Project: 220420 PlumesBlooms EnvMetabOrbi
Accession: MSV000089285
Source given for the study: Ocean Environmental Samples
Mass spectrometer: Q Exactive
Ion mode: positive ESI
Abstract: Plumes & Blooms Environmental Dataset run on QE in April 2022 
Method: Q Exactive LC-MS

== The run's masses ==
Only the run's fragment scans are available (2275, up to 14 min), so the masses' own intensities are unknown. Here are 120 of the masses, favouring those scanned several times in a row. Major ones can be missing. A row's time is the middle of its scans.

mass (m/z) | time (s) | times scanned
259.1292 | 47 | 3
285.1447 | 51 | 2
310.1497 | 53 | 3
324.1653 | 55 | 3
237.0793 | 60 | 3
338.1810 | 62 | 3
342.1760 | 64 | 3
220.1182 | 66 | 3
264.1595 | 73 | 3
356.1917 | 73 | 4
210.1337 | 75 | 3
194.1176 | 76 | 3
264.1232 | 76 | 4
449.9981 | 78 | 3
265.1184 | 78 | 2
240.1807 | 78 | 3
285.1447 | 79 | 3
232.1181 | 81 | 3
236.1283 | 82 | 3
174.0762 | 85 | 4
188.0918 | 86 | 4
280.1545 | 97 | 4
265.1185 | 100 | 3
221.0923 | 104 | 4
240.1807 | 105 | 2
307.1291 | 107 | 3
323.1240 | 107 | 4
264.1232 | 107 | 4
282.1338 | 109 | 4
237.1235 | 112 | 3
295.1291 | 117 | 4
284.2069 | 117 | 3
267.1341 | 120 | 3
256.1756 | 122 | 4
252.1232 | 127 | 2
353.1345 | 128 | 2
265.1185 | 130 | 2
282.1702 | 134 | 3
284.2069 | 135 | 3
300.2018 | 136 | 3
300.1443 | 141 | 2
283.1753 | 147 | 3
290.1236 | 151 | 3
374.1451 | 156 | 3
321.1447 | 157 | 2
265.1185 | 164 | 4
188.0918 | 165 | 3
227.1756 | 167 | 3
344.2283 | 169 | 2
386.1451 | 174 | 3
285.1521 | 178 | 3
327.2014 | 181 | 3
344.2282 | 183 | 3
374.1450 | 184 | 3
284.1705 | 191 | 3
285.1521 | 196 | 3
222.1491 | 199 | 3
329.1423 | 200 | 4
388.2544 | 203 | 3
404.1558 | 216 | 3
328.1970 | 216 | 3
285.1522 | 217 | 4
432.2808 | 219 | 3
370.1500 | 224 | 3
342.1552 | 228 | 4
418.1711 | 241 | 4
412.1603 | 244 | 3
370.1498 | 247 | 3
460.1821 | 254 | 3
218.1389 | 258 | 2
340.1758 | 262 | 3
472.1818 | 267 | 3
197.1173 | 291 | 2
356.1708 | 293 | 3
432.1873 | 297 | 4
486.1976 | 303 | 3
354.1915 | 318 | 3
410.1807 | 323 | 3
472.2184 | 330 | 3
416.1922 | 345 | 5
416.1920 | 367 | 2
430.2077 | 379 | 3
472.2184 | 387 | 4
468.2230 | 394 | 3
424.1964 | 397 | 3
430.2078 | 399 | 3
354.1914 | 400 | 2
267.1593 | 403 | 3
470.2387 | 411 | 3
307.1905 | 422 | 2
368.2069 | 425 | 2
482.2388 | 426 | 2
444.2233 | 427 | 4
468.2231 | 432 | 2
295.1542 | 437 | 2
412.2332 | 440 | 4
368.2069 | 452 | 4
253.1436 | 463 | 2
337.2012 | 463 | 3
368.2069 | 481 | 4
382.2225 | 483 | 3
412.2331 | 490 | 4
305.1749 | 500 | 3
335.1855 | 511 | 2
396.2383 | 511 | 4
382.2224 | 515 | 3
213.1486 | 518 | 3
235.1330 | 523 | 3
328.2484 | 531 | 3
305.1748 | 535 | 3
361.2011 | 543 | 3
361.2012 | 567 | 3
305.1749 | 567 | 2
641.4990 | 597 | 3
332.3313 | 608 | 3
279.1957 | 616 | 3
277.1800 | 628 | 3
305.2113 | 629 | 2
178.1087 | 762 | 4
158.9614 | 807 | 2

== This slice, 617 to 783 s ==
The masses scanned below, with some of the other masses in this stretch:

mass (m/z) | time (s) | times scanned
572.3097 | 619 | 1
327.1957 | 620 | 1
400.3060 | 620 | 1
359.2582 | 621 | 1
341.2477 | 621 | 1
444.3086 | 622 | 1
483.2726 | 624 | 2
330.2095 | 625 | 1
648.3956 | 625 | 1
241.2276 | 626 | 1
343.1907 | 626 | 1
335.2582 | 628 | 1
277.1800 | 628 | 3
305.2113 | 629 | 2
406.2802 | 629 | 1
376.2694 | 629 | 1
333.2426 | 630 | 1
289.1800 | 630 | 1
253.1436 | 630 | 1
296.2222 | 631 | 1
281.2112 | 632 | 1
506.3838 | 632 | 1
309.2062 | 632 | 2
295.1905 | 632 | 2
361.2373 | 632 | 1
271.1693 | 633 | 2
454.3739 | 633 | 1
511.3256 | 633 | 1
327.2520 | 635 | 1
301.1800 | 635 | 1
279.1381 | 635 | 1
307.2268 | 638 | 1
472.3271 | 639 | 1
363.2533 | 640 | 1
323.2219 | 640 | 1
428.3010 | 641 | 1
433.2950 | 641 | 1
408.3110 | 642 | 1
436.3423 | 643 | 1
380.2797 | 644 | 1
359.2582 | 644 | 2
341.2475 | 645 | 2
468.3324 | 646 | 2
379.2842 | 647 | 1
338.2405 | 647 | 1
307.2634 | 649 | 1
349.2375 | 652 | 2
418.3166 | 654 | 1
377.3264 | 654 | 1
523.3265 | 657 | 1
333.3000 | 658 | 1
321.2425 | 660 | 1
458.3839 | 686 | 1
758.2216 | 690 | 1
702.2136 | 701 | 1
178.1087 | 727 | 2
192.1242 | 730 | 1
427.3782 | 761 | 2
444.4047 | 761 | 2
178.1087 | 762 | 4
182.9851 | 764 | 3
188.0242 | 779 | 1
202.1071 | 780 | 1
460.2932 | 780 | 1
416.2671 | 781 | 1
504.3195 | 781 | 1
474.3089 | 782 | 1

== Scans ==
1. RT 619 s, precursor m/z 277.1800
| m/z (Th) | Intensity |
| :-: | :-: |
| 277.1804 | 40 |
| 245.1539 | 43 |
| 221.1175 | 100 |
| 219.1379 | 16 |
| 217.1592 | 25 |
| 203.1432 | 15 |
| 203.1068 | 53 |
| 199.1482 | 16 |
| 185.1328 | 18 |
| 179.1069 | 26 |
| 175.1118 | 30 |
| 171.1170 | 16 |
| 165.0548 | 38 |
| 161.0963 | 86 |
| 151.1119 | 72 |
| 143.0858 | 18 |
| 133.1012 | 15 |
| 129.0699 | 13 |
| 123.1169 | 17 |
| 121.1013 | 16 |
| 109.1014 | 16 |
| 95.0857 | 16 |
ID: Composition C17H25O3+; not identified further.
Peaks:
  277.1804 precursor
  245.1539 C16H21O2+
  221.1175 C13H17O3+
  219.1379 C14H19O2+
  217.1592 C15H21O+
  203.1432 C14H19O+
  203.1068 C13H15O2+
  199.1482 C15H19+
  185.1328 C14H17+
  179.1069 C11H15O2+
  175.1118 C12H15O+
  171.1170 C13H15+
  165.0548 C9H9O3+
  161.0963 C11H13O+
  151.1119 C10H15O+
  143.0858 C11H11+
  129.0699 C10H9+
  123.1169 C9H15+
  121.1013 C9H13+
  109.1014 C8H13+
  95.0857 C7H11+

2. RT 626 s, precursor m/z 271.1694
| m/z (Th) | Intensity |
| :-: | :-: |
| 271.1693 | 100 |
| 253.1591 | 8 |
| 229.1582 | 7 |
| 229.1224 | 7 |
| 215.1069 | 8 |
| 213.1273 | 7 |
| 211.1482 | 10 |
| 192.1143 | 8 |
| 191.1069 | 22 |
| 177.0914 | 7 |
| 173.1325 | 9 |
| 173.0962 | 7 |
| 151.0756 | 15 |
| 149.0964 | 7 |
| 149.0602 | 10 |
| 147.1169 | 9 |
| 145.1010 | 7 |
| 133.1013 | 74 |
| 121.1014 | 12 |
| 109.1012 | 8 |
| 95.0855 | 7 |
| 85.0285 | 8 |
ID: Composition C18H23O2+; not identified further.
Peaks:
  271.1693 precursor
  253.1591 C18H21O+
  229.1582 C16H21O+
  229.1224 C15H17O2+
  215.1069 C14H15O2+
  213.1273 C15H17O+
  211.1482 C16H19+
  192.1143 C12H16O2+•
  191.1069 C12H15O2+
  177.0914 C11H13O2+
  173.1325 C13H17+
  173.0962 C12H13O+
  151.0756 C9H11O2+
  149.0964 C10H13O+
  149.0602 C9H9O2+
  147.1169 C11H15+
  121.1014 C9H13+
  109.1012 C8H13+
  95.0855 C7H11+
  85.0285 C4H5O2+

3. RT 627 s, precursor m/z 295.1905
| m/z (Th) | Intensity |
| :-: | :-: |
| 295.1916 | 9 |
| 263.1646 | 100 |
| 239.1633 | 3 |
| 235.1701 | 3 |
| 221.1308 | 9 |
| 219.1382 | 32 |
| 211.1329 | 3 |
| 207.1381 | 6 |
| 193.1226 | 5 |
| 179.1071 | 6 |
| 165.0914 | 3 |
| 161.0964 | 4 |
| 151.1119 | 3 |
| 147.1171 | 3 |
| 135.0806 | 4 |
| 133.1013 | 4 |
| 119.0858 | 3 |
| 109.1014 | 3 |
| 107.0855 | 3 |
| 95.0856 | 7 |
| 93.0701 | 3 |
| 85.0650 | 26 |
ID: Likely formula C17H26O4 ([M+H]+, ion C17H27O4+).
Peaks:
  295.1916 precursor
  263.1646 C16H23O3+
  219.1382 C14H19O2+
  207.1381 C13H19O2+
  193.1226 C12H17O2+
  179.1071 C11H15O2+
  161.0964 C11H13O+
  135.0806 C9H11O+
  95.0856 C7H11+
  85.0650 C5H9O+

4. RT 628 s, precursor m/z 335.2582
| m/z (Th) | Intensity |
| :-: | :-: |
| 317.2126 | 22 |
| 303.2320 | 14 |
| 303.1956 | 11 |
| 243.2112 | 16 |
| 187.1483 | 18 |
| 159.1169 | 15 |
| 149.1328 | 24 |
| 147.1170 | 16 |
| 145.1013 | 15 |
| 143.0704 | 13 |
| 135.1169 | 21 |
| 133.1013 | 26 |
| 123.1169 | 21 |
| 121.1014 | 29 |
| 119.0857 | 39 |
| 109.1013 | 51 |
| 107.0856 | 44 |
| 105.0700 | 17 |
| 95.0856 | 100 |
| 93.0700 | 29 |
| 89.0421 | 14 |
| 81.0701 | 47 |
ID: Tentatively the lipid MG 18:3 (C21H36O4, [M+H-H2O]+).
Peaks:
  303.2320 C20H31O2+
  243.2112 C18H27+
  187.1483 C14H19+
  159.1169 C12H15+
  149.1328 C11H17+
  147.1170 C11H15+
  143.0704 C7H11O3+
  135.1169 C10H15+
  123.1169 C9H15+
  121.1014 C9H13+
  119.0857 C9H11+
  109.1013 C8H13+
  107.0856 C8H11+
  105.0700 C8H9+
  95.0856 C7H11+
  93.0700 C7H9+
  81.0701 C6H9+

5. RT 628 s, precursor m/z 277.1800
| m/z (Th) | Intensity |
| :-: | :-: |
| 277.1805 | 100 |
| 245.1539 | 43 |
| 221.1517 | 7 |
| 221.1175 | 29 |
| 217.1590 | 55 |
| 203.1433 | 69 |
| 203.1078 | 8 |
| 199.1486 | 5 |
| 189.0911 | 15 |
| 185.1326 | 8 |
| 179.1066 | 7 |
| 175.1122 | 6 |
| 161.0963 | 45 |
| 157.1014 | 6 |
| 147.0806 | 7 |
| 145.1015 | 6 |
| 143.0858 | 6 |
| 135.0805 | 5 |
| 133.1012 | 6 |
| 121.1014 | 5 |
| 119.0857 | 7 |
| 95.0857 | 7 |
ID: Composition C17H25O3+; not identified further.
Peaks:
  277.1805 precursor
  245.1539 C16H21O2+
  221.1175 C13H17O3+
  217.1590 C15H21O+
  203.1433 C14H19O+
  203.1078 C13H15O2+
  199.1486 C15H19+
  189.0911 C12H13O2+
  185.1326 C14H17+
  179.1066 C11H15O2+
  175.1122 C12H15O+
  161.0963 C11H13O+
  157.1014 C12H13+
  147.0806 C10H11O+
  143.0858 C11H11+
  135.0805 C9H11O+
  121.1014 C9H13+
  119.0857 C9H11+
  95.0857 C7H11+

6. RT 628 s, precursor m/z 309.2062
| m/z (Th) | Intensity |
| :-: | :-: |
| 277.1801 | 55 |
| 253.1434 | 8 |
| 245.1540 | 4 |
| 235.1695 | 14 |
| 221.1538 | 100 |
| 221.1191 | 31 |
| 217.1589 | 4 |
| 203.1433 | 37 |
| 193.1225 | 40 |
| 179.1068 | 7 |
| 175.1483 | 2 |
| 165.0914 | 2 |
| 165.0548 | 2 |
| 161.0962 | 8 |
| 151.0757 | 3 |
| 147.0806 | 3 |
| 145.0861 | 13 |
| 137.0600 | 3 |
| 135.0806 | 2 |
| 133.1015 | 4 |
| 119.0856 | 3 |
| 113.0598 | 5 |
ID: Composition C18H29O4+; not identified further.
Peaks:
  277.1801 C17H25O3+
  253.1434 C14H21O4+
  235.1695 C15H23O2+
  221.1538 C14H21O2+
  217.1589 C15H21O+
  203.1433 C14H19O+
  193.1225 C12H17O2+
  179.1068 C11H15O2+
  161.0962 C11H13O+
  113.0598 C6H9O2+

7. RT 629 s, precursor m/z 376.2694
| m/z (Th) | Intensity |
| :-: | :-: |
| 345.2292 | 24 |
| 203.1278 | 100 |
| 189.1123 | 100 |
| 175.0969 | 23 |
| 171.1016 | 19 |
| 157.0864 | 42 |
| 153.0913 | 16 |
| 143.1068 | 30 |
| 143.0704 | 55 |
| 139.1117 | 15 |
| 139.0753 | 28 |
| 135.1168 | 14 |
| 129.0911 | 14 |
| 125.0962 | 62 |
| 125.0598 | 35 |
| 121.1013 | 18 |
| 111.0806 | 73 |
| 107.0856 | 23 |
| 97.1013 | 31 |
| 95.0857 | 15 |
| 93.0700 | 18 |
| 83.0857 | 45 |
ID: Likely formula C19H34O6 ([M+NH4]+, ion C19H38NO6+).
Peaks:
  203.1278 C10H19O4+
  189.1123 C9H17O4+
  175.0969 C8H15O4+
  171.1016 C9H15O3+
  157.0864 C8H13O3+
  153.0913 C9H13O2+
  143.1068 C8H15O2+
  143.0704 C7H11O3+
  139.1117 C9H15O+
  139.0753 C8H11O2+
  135.1168 C10H15+
  129.0911 C7H13O2+
  125.0962 C8H13O+
  125.0598 C7H9O2+
  121.1013 C9H13+
  111.0806 C7H11O+
  107.0856 C8H11+
  97.1013 C7H13+
  95.0857 C7H11+
  93.0700 C7H9+
  83.0857 C6H11+

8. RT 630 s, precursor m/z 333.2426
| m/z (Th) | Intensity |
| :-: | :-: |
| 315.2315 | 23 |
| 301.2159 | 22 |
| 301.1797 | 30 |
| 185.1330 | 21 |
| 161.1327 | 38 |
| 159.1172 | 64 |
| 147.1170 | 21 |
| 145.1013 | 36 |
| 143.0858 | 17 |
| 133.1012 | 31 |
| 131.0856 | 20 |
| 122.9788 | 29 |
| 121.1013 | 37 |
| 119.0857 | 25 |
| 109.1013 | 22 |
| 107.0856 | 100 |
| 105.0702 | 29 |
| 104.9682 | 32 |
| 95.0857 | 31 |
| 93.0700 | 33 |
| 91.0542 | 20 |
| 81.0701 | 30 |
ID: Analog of Dihydrotestosterone (CC12CCC3C(CCC4CC(=O)CCC43C)C1CCC2O); mass difference +42.0106, +C2H2O. That gives C21H32O3 ([M+H]+). The scaffold is a hypothesis.
Peaks:
  315.2315 C21H31O2+
  185.1330 C14H17+
  161.1327 C12H17+
  159.1172 C12H15+
  147.1170 C11H15+
  143.0858 C11H11+
  131.0856 C10H11+
  121.1013 C9H13+
  119.0857 C9H11+
  109.1013 C8H13+
  107.0856 C8H11+
  105.0702 C8H9+
  95.0857 C7H11+
  93.0700 C7H9+
  91.0542 C7H7+
  81.0701 C6H9+

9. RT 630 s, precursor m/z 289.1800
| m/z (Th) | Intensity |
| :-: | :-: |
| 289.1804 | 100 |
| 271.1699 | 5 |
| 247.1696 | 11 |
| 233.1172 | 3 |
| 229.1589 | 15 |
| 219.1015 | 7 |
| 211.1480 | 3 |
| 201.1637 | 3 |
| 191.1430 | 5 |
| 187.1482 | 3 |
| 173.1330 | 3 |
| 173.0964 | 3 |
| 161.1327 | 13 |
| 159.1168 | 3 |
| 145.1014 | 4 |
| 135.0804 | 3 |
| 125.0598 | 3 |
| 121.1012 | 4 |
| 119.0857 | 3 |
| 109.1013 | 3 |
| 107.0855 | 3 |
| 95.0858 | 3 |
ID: Composition C18H25O3+; not identified further.
Peaks:
  289.1804 precursor
  271.1699 C18H23O2+
  247.1696 C16H23O2+
  233.1172 C14H17O3+
  229.1589 C16H21O+
  219.1015 C13H15O3+
  211.1480 C16H19+
  201.1637 C15H21+
  191.1430 C13H19O+
  187.1482 C14H19+
  173.1330 C13H17+
  173.0964 C12H13O+
  161.1327 C12H17+
  159.1168 C12H15+
  135.0804 C9H11O+
  125.0598 C7H9O2+
  121.1012 C9H13+
  119.0857 C9H11+
  109.1013 C8H13+
  107.0855 C8H11+
  95.0858 C7H11+

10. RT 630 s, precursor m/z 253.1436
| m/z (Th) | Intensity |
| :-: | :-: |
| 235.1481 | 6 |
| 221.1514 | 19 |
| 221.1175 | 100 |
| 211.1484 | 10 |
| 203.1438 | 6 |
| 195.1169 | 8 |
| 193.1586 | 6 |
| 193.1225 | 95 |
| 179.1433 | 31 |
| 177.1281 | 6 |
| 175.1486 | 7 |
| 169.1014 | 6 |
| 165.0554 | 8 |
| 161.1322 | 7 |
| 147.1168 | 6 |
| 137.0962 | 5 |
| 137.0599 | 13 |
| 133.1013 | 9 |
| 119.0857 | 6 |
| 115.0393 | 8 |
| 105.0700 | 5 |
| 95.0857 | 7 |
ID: Likely formula C14H20O4 ([M+H]+, ion C14H21O4+).
Peaks:
  221.1175 C13H17O3+
  193.1225 C12H17O2+
  179.1433 C12H19O+
  177.1281 C12H17O+
  175.1486 C13H19+
  169.1014 C13H13+
  165.0554 C9H9O3+
  161.1322 C12H17+
  147.1168 C11H15+
  137.0962 C9H13O+
  137.0599 C8H9O2+
  119.0857 C9H11+
  115.0393 C5H7O3+
  105.0700 C8H9+
  95.0857 C7H11+
Chance of each structure for C14H20O4 [M+H]+:
  COC(=O)CCC(=O)C1=C(C)C(=O)CCC1(C)C (in silico) (9%)
  COC(=O)C1(C)CC2C(=O)CC1(C)C(=O)C2(C)C (7%)
  something else (84%)

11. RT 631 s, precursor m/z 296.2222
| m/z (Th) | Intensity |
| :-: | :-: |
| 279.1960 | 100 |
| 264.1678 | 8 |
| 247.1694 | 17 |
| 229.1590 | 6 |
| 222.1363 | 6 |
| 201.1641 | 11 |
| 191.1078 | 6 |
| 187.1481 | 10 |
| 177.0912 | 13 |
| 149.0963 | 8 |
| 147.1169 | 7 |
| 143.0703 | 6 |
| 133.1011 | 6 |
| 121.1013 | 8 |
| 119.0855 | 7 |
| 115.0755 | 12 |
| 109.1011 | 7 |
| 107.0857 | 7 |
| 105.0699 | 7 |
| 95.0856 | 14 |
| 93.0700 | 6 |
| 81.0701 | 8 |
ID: Composition C17H30NO3+; not identified further.
Peaks:
  279.1960 C17H27O3+
  247.1694 C16H23O2+
  229.1590 C16H21O+
  201.1641 C15H21+
  187.1481 C14H19+
  149.0963 C10H13O+
  147.1169 C11H15+
  143.0703 C7H11O3+
  121.1013 C9H13+
  119.0855 C9H11+
  115.0755 C6H11O2+
  109.1011 C8H13+
  107.0857 C8H11+
  105.0699 C8H9+
  95.0856 C7H11+
  93.0700 C7H9+
  81.0701 C6H9+

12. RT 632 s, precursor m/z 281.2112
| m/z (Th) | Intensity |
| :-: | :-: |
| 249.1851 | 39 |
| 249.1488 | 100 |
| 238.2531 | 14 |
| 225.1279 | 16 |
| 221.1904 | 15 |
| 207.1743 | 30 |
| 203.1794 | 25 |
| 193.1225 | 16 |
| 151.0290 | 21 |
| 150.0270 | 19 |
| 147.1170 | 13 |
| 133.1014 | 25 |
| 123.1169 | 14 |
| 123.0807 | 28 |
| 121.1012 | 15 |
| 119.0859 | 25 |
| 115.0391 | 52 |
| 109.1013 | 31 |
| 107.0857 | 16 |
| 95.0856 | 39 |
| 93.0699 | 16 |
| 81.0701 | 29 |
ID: Composition C17H29O3+; not identified further.
Peaks:
  249.1851 C16H25O2+
  221.1904 C15H25O+
  207.1743 C14H23O+
  203.1794 C15H23+
  193.1225 C12H17O2+
  147.1170 C11H15+
  123.1169 C9H15+
  123.0807 C8H11O+
  121.1012 C9H13+
  119.0859 C9H11+
  115.0391 C5H7O3+
  109.1013 C8H13+
  107.0857 C8H11+
  95.0856 C7H11+
  93.0699 C7H9+
  81.0701 C6H9+

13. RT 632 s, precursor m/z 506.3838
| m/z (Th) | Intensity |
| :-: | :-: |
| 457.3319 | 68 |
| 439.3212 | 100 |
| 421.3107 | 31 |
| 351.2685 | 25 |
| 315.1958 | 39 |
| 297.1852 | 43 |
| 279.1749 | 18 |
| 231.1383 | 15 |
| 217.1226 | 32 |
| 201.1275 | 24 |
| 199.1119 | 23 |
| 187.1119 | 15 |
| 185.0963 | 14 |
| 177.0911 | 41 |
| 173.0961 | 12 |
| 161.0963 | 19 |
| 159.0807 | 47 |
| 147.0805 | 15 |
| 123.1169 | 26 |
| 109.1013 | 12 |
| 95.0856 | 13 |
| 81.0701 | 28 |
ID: Likely formula C30H48O5 ([M+NH4]+, ion C30H52NO5+).
Peaks:
  457.3319 C29H45O4+
  439.3212 C29H43O3+
  421.3107 C29H41O2+
  231.1383 C15H19O2+
  217.1226 C14H17O2+
  201.1275 C14H17O+
  199.1119 C14H15O+
  187.1119 C13H15O+
  185.0963 C13H13O+
  177.0911 C11H13O2+
  173.0961 C12H13O+
  161.0963 C11H13O+
  159.0807 C11H11O+
  147.0805 C10H11O+
  123.1169 C9H15+
  109.1013 C8H13+
  95.0856 C7H11+
  81.0701 C6H9+

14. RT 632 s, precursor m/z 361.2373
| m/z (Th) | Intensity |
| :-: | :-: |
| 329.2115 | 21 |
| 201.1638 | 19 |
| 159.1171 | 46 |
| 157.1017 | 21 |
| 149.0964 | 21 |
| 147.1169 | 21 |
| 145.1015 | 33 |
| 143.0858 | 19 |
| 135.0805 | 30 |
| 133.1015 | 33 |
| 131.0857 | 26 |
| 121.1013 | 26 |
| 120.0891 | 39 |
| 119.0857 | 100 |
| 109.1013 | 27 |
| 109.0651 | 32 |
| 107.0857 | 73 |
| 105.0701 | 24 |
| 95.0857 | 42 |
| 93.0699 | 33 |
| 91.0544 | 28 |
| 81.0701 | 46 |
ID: Composition C22H33O4+; not identified further.
Peaks:
  329.2115 C21H29O3+
  201.1638 C15H21+
  159.1171 C12H15+
  157.1017 C12H13+
  149.0964 C10H13O+
  147.1169 C11H15+
  143.0858 C11H11+
  135.0805 C9H11O+
  131.0857 C10H11+
  121.1013 C9H13+
  119.0857 C9H11+
  109.1013 C8H13+
  109.0651 C7H9O+
  107.0857 C8H11+
  105.0701 C8H9+
  95.0857 C7H11+
  93.0699 C7H9+
  91.0544 C7H7+
  81.0701 C6H9+

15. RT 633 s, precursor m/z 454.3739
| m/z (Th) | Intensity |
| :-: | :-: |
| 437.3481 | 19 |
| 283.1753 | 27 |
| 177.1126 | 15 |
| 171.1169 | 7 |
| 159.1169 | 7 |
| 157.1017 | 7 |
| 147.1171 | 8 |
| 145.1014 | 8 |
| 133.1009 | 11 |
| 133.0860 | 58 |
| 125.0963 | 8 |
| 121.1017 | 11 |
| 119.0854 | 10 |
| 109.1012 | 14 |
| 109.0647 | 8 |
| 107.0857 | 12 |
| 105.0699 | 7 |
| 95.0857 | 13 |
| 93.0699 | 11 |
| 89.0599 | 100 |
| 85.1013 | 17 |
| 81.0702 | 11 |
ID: Precursor loses NH3 to 437.3481. By mass alone: 171.1169 C13H15+, 159.1169 C12H15+, 157.1017 C12H13+, 147.1171 C11H15+, 125.0963 C8H13O+, 121.1017 C9H13+, 119.0854 C9H11+, 109.1012 C8H13+, 109.0647 C7H9O+, 107.0857 C8H11+, 105.0699 C8H9+, 95.0857 C7H11+, 93.0699 C7H9+, 89.0599 C4H9O2+, 85.1013 C6H13+, 81.0702 C6H9+. Formula: undetermined. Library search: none.

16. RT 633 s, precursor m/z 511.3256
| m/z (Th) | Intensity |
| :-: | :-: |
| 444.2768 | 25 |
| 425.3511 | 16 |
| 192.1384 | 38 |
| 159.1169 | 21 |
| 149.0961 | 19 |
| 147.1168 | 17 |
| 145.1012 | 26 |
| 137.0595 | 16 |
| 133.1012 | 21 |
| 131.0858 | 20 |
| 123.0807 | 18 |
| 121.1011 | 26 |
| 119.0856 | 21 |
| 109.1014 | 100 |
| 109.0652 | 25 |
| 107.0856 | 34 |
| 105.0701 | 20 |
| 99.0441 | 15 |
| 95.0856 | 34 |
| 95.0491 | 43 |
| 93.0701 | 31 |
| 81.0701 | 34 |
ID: Likely formula C28H46O8 ([M+H]+, ion C28H47O8+).
Peaks:
  159.1169 C12H15+
  149.0961 C10H13O+
  147.1168 C11H15+
  137.0595 C8H9O2+
  131.0858 C10H11+
  123.0807 C8H11O+
  121.1011 C9H13+
  119.0856 C9H11+
  109.1014 C8H13+
  109.0652 C7H9O+
  107.0856 C8H11+
  105.0701 C8H9+
  99.0441 C5H7O2+
  95.0856 C7H11+
  95.0491 C6H7O+
  93.0701 C7H9+
  81.0701 C6H9+

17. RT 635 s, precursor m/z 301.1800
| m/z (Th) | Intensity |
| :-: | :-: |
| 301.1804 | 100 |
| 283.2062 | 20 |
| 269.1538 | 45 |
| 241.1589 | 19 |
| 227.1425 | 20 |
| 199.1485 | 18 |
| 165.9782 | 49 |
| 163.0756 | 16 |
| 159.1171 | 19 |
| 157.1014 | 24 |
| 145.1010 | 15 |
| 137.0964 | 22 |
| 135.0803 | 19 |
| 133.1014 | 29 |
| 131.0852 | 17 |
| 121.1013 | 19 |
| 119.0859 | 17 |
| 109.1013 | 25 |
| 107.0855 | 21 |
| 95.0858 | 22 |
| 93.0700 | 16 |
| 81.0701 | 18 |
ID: Composition C19H25O3+; not identified further.
Peaks:
  301.1804 precursor
  269.1538 C18H21O2+
  241.1589 C17H21O+
  227.1425 C16H19O+
  199.1485 C15H19+
  163.0756 C10H11O2+
  159.1171 C12H15+
  157.1014 C12H13+
  137.0964 C9H13O+
  135.0803 C9H11O+
  131.0852 C10H11+
  121.1013 C9H13+
  119.0859 C9H11+
  109.1013 C8H13+
  107.0855 C8H11+
  95.0858 C7H11+
  93.0700 C7H9+
  81.0701 C6H9+

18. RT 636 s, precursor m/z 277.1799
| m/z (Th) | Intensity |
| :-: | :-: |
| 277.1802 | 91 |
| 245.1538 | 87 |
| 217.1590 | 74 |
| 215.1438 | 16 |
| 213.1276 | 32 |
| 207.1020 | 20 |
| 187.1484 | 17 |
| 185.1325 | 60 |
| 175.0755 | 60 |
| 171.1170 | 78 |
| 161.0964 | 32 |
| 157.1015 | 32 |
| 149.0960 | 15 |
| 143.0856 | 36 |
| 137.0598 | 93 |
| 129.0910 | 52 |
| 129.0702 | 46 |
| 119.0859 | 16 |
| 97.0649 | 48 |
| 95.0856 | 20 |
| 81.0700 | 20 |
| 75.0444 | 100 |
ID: Composition C17H25O3+; not identified further.
Peaks:
  277.1802 precursor
  245.1538 C16H21O2+
  217.1590 C15H21O+
  215.1438 C15H19O+
  213.1276 C15H17O+
  207.1020 C12H15O3+
  187.1484 C14H19+
  185.1325 C14H17+
  175.0755 C11H11O2+
  171.1170 C13H15+
  161.0964 C11H13O+
  157.1015 C12H13+
  149.0960 C10H13O+
  143.0856 C11H11+
  137.0598 C8H9O2+
  129.0910 C7H13O2+
  129.0702 C10H9+
  119.0859 C9H11+
  97.0649 C6H9O+
  95.0856 C7H11+
  81.0700 C6H9+
  75.0444 C3H7O2+

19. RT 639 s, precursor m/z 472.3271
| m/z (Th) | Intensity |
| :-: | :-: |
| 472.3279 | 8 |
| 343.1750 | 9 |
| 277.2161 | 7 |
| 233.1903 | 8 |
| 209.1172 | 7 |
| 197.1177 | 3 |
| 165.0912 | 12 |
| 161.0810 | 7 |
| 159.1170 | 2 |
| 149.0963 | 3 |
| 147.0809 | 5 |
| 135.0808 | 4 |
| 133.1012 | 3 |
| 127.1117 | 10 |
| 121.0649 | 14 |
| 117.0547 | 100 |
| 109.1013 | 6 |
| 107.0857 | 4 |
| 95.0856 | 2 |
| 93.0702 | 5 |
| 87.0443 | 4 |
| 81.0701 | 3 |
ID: Composition C25H46NO7+; not identified further.
Peaks:
  472.3279 precursor
  343.1750 C17H27O7+
  277.2161 C18H29O2+
  233.1903 C16H25O+
  209.1172 C12H17O3+
  165.0912 C10H13O2+
  161.0810 C7H13O4+
  147.0809 C10H11O+
  135.0808 C9H11O+
  127.1117 C8H15O+
  121.0649 C8H9O+
  117.0547 C5H9O3+
  109.1013 C8H13+
  93.0702 C7H9+

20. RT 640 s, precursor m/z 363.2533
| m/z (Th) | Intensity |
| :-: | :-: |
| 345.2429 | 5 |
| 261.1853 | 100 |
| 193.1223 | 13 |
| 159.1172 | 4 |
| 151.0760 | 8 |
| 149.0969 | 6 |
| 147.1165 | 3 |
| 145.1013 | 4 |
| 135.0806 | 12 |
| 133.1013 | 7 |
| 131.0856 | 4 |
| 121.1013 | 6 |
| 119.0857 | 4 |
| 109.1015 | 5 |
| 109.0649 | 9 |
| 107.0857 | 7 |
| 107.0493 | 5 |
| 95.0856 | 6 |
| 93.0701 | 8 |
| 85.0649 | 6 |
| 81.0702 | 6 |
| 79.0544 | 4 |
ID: Composition C22H35O4+; not identified further.
Peaks:
  345.2429 C22H33O3+
  261.1853 C17H25O2+
  193.1223 C12H17O2+
  159.1172 C12H15+
  151.0760 C9H11O2+
  149.0969 C10H13O+
  135.0806 C9H11O+
  131.0856 C10H11+
  121.1013 C9H13+
  119.0857 C9H11+
  109.1015 C8H13+
  109.0649 C7H9O+
  107.0857 C8H11+
  107.0493 C7H7O+
  95.0856 C7H11+
  93.0701 C7H9+
  85.0649 C5H9O+
  81.0702 C6H9+
  79.0544 C6H7+

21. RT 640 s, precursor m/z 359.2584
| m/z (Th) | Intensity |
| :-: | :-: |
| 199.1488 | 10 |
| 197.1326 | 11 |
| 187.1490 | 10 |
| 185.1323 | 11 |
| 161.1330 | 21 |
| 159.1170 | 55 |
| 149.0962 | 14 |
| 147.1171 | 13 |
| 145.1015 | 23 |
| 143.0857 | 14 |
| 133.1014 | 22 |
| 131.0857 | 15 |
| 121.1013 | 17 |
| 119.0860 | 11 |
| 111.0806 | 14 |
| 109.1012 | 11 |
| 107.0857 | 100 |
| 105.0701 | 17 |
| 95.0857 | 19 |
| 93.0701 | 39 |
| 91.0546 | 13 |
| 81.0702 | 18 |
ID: Likely formula C23H34O3 ([M+H]+, ion C23H35O3+).
Peaks:
  199.1488 C15H19+
  197.1326 C15H17+
  187.1490 C14H19+
  185.1323 C14H17+
  161.1330 C12H17+
  159.1170 C12H15+
  149.0962 C10H13O+
  147.1171 C11H15+
  143.0857 C11H11+
  131.0857 C10H11+
  121.1013 C9H13+
  119.0860 C9H11+
  111.0806 C7H11O+
  109.1012 C8H13+
  107.0857 C8H11+
  105.0701 C8H9+
  95.0857 C7H11+
  93.0701 C7H9+
  91.0546 C7H7+
  81.0702 C6H9+

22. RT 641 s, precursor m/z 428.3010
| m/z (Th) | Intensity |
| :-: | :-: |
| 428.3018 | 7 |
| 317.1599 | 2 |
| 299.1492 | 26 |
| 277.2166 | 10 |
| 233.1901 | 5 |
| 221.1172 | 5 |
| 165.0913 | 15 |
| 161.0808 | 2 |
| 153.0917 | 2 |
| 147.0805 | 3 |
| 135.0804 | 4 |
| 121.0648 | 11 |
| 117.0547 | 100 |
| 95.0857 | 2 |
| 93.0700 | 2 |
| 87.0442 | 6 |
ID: Likely formula C23H38O6 ([M+NH4]+, ion C23H42NO6+). Class: Benzene and substituted derivatives.
Peaks:
  428.3018 precursor
  299.1492 C15H23O6+
  277.2166 C18H29O2+
  233.1901 C16H25O+
  221.1172 C13H17O3+
  165.0913 C10H13O2+
  121.0648 C8H9O+
  117.0547 C5H9O3+
  87.0442 C4H7O2+
Chance of each structure for C23H38O6 [M+NH4]+:
  COC(=O)COCCOCCOCCOc1ccc(C(C)(C)CC(C)(C)C)cc1 (in silico) (20%)
  CCCCCCCCc1ccc(OCCOCCOCCOCC(=O)OC)cc1 (4%)
  something else (76%)

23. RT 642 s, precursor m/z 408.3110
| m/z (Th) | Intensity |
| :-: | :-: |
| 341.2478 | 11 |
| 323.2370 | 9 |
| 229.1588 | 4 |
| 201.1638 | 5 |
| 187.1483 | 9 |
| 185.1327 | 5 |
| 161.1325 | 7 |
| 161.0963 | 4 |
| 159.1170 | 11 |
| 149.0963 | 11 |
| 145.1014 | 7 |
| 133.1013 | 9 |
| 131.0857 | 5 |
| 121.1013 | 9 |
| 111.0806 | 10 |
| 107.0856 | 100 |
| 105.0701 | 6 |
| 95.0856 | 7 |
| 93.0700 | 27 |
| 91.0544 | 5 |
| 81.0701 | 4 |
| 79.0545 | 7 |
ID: Composition C24H42NO4+; not identified further.
Peaks:
  341.2478 C23H33O2+
  323.2370 C23H31O+
  201.1638 C15H21+
  187.1483 C14H19+
  185.1327 C14H17+
  161.1325 C12H17+
  161.0963 C11H13O+
  159.1170 C12H15+
  149.0963 C10H13O+
  131.0857 C10H11+
  121.1013 C9H13+
  111.0806 C7H11O+
  107.0856 C8H11+
  105.0701 C8H9+
  95.0856 C7H11+
  93.0700 C7H9+
  91.0544 C7H7+
  79.0545 C6H7+

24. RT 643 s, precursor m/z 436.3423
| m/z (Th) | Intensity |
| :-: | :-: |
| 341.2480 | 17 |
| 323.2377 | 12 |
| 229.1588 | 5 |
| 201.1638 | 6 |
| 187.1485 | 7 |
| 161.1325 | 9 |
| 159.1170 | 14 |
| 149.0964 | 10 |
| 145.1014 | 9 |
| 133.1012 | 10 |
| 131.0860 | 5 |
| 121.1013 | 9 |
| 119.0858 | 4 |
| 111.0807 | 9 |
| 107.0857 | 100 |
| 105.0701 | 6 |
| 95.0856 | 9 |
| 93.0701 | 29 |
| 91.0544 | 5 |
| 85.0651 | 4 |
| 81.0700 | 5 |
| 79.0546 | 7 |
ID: Composition C26H46NO4+; not identified further.
Peaks:
  341.2480 C23H33O2+
  323.2377 C23H31O+
  229.1588 C16H21O+
  201.1638 C15H21+
  187.1485 C14H19+
  161.1325 C12H17+
  159.1170 C12H15+
  149.0964 C10H13O+
  131.0860 C10H11+
  121.1013 C9H13+
  119.0858 C9H11+
  111.0807 C7H11O+
  107.0857 C8H11+
  105.0701 C8H9+
  95.0856 C7H11+
  93.0701 C7H9+
  91.0544 C7H7+
  85.0651 C5H9O+
  81.0700 C6H9+
  79.0546 C6H7+

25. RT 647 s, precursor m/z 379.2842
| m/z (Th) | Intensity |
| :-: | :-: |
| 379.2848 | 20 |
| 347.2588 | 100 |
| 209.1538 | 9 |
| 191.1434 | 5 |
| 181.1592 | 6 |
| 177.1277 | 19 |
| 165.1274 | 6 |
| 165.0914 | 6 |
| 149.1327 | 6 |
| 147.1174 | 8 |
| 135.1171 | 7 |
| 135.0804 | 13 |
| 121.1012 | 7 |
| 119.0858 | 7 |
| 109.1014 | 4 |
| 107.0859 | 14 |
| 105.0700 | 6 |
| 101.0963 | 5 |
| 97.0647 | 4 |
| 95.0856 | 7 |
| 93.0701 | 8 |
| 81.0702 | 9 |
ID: Composition C23H39O4+; not identified further.
Peaks:
  379.2848 precursor
  347.2588 C22H35O3+
  209.1538 C13H21O2+
  191.1434 C13H19O+
  181.1592 C12H21O+
  177.1277 C12H17O+
  165.1274 C11H17O+
  165.0914 C10H13O2+
  149.1327 C11H17+
  147.1174 C11H15+
  135.1171 C10H15+
  135.0804 C9H11O+
  121.1012 C9H13+
  119.0858 C9H11+
  109.1014 C8H13+
  107.0859 C8H11+
  105.0700 C8H9+
  101.0963 C6H13O+
  97.0647 C6H9O+
  95.0856 C7H11+
  93.0701 C7H9+
  81.0702 C6H9+

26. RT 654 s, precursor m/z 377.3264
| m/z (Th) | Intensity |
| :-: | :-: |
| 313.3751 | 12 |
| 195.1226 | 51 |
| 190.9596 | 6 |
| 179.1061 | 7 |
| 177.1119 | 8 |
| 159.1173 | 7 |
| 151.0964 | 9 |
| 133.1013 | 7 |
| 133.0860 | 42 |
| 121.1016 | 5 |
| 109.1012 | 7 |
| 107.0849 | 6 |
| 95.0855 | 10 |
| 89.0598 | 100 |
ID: [M+H]+ of C21H44O5; a weak lead is 2-[2-[2-(2-tridecoxyethoxy)ethoxy]ethoxy]ethanol, CCCCCCCCCCCCCOCCOCCOCCOCCO or something close to it.
Peaks:
  195.1226 C8H19O5+
  159.1173 C12H15+
  151.0964 C6H15O4+
  121.1016 C9H13+
  109.1012 C8H13+
  107.0849 C8H11+
  95.0855 C7H11+

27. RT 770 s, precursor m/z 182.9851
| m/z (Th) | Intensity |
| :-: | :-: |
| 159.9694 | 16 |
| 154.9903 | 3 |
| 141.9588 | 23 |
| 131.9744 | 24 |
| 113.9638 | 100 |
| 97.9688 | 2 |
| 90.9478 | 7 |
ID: Likely inorganic or metal-containing ion.

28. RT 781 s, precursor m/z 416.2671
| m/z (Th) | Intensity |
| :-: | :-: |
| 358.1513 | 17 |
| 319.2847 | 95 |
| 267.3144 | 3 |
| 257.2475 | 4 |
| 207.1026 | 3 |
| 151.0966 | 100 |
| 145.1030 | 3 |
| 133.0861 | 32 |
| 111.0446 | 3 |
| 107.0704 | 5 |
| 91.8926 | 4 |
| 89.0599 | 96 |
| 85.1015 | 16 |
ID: [M+NH4]+ of C18H38O7S; a weak lead is 2-[2-(2-dodecoxyethoxy)ethoxy]ethyl hydrogen sulfate, CCCCCCCCCCCCOCCOCCOCCOS(=O)(=O)O or something close to it.
Peaks:
  319.2847 C18H39O4+
  151.0966 C6H15O4+
  107.0704 C4H11O3+
  89.0599 C4H9O2+
  85.1015 C6H13+

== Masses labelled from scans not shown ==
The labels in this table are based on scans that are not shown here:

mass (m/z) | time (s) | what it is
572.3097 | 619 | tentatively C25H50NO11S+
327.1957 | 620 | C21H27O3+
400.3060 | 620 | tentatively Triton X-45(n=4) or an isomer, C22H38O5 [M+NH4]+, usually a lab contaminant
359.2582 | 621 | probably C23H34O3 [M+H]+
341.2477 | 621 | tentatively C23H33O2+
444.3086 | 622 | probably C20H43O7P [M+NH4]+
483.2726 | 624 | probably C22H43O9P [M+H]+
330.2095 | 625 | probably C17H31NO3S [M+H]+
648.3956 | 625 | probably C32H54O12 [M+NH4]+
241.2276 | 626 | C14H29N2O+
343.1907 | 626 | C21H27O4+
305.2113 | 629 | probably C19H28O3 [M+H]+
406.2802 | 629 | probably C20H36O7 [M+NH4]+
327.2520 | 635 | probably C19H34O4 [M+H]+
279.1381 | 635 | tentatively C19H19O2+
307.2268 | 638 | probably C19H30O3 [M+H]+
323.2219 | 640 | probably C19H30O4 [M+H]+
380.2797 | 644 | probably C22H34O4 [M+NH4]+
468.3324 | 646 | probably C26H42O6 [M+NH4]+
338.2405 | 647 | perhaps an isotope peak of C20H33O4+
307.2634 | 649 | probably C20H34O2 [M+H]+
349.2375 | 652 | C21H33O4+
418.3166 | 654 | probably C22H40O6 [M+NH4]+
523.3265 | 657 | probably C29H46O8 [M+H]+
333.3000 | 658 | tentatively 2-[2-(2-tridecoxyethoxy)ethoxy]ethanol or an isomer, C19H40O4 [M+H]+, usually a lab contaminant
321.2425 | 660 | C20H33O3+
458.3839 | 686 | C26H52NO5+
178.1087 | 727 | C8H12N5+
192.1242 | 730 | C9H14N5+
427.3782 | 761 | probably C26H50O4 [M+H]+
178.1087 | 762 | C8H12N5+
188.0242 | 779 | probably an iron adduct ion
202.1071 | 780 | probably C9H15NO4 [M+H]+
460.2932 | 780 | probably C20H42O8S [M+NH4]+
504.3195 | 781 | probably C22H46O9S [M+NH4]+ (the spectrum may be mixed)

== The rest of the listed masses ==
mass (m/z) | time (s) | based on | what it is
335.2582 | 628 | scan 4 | tentatively MG 18:3, C21H36O4 [M+H-H2O]+
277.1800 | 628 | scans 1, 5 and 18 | C17H25O3+
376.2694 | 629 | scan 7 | probably C19H34O6 [M+NH4]+
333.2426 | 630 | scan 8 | probably C21H32O3 [M+H]+
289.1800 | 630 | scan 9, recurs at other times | C18H25O3+ (perhaps background, or a peak's tail)
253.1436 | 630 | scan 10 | probably C14H20O4 [M+H]+
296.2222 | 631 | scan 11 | C17H30NO3+
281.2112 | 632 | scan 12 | C17H29O3+
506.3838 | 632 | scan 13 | probably C30H48O5 [M+NH4]+
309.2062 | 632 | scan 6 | C18H29O4+
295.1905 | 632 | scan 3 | probably C17H26O4 [M+H]+
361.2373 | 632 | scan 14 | C22H33O4+
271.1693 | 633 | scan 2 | C18H23O2+
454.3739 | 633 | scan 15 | unknown
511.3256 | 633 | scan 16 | probably C28H46O8 [M+H]+
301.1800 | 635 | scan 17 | C19H25O3+
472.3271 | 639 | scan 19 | C25H46NO7+
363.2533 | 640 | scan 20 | C22H35O4+
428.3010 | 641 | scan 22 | probably C23H38O6 [M+NH4]+
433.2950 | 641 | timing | probably [M+H-H2O]+ of the molecule that gives 468.3324 (C26H42O6)
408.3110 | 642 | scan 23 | C24H42NO4+
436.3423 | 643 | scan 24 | C26H46NO4+
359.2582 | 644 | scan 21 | probably C23H34O3 [M+H]+
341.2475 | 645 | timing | probably [M+H-H2O]+ of the molecule that gives 359.2582 (C23H34O3)
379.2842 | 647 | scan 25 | C23H39O4+
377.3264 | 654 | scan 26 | tentatively 2-[2-[2-(2-tridecoxyethoxy)ethoxy]ethoxy]ethanol or an isomer, C21H44O5 [M+H]+, usually a lab contaminant
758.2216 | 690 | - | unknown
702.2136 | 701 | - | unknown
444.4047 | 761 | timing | probably [M+NH4]+ of the molecule that gives 427.3782 (C26H50O4)
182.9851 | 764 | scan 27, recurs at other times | probably an inorganic or metal-containing ion (perhaps background, or a peak's tail)
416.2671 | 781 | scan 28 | tentatively 2-[2-(2-dodecoxyethoxy)ethoxy]ethyl hydrogen sulfate or an isomer, C18H38O7S [M+NH4]+, usually a lab contaminant
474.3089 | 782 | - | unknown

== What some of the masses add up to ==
- At 644 s, 2 masses probably come from one molecule, C23H34O3: 359.2582 [M+H]+ and 341.2475 [M+H-H2O]+.
- At 646 s, 2 masses probably come from one molecule, C26H42O6: 468.3324 [M+NH4]+ and 433.2950 [M+H-H2O]+.
- At 761 s, 2 masses probably come from one molecule, C26H50O4: 427.3782 [M+H]+ and 444.4047 [M+NH4]+.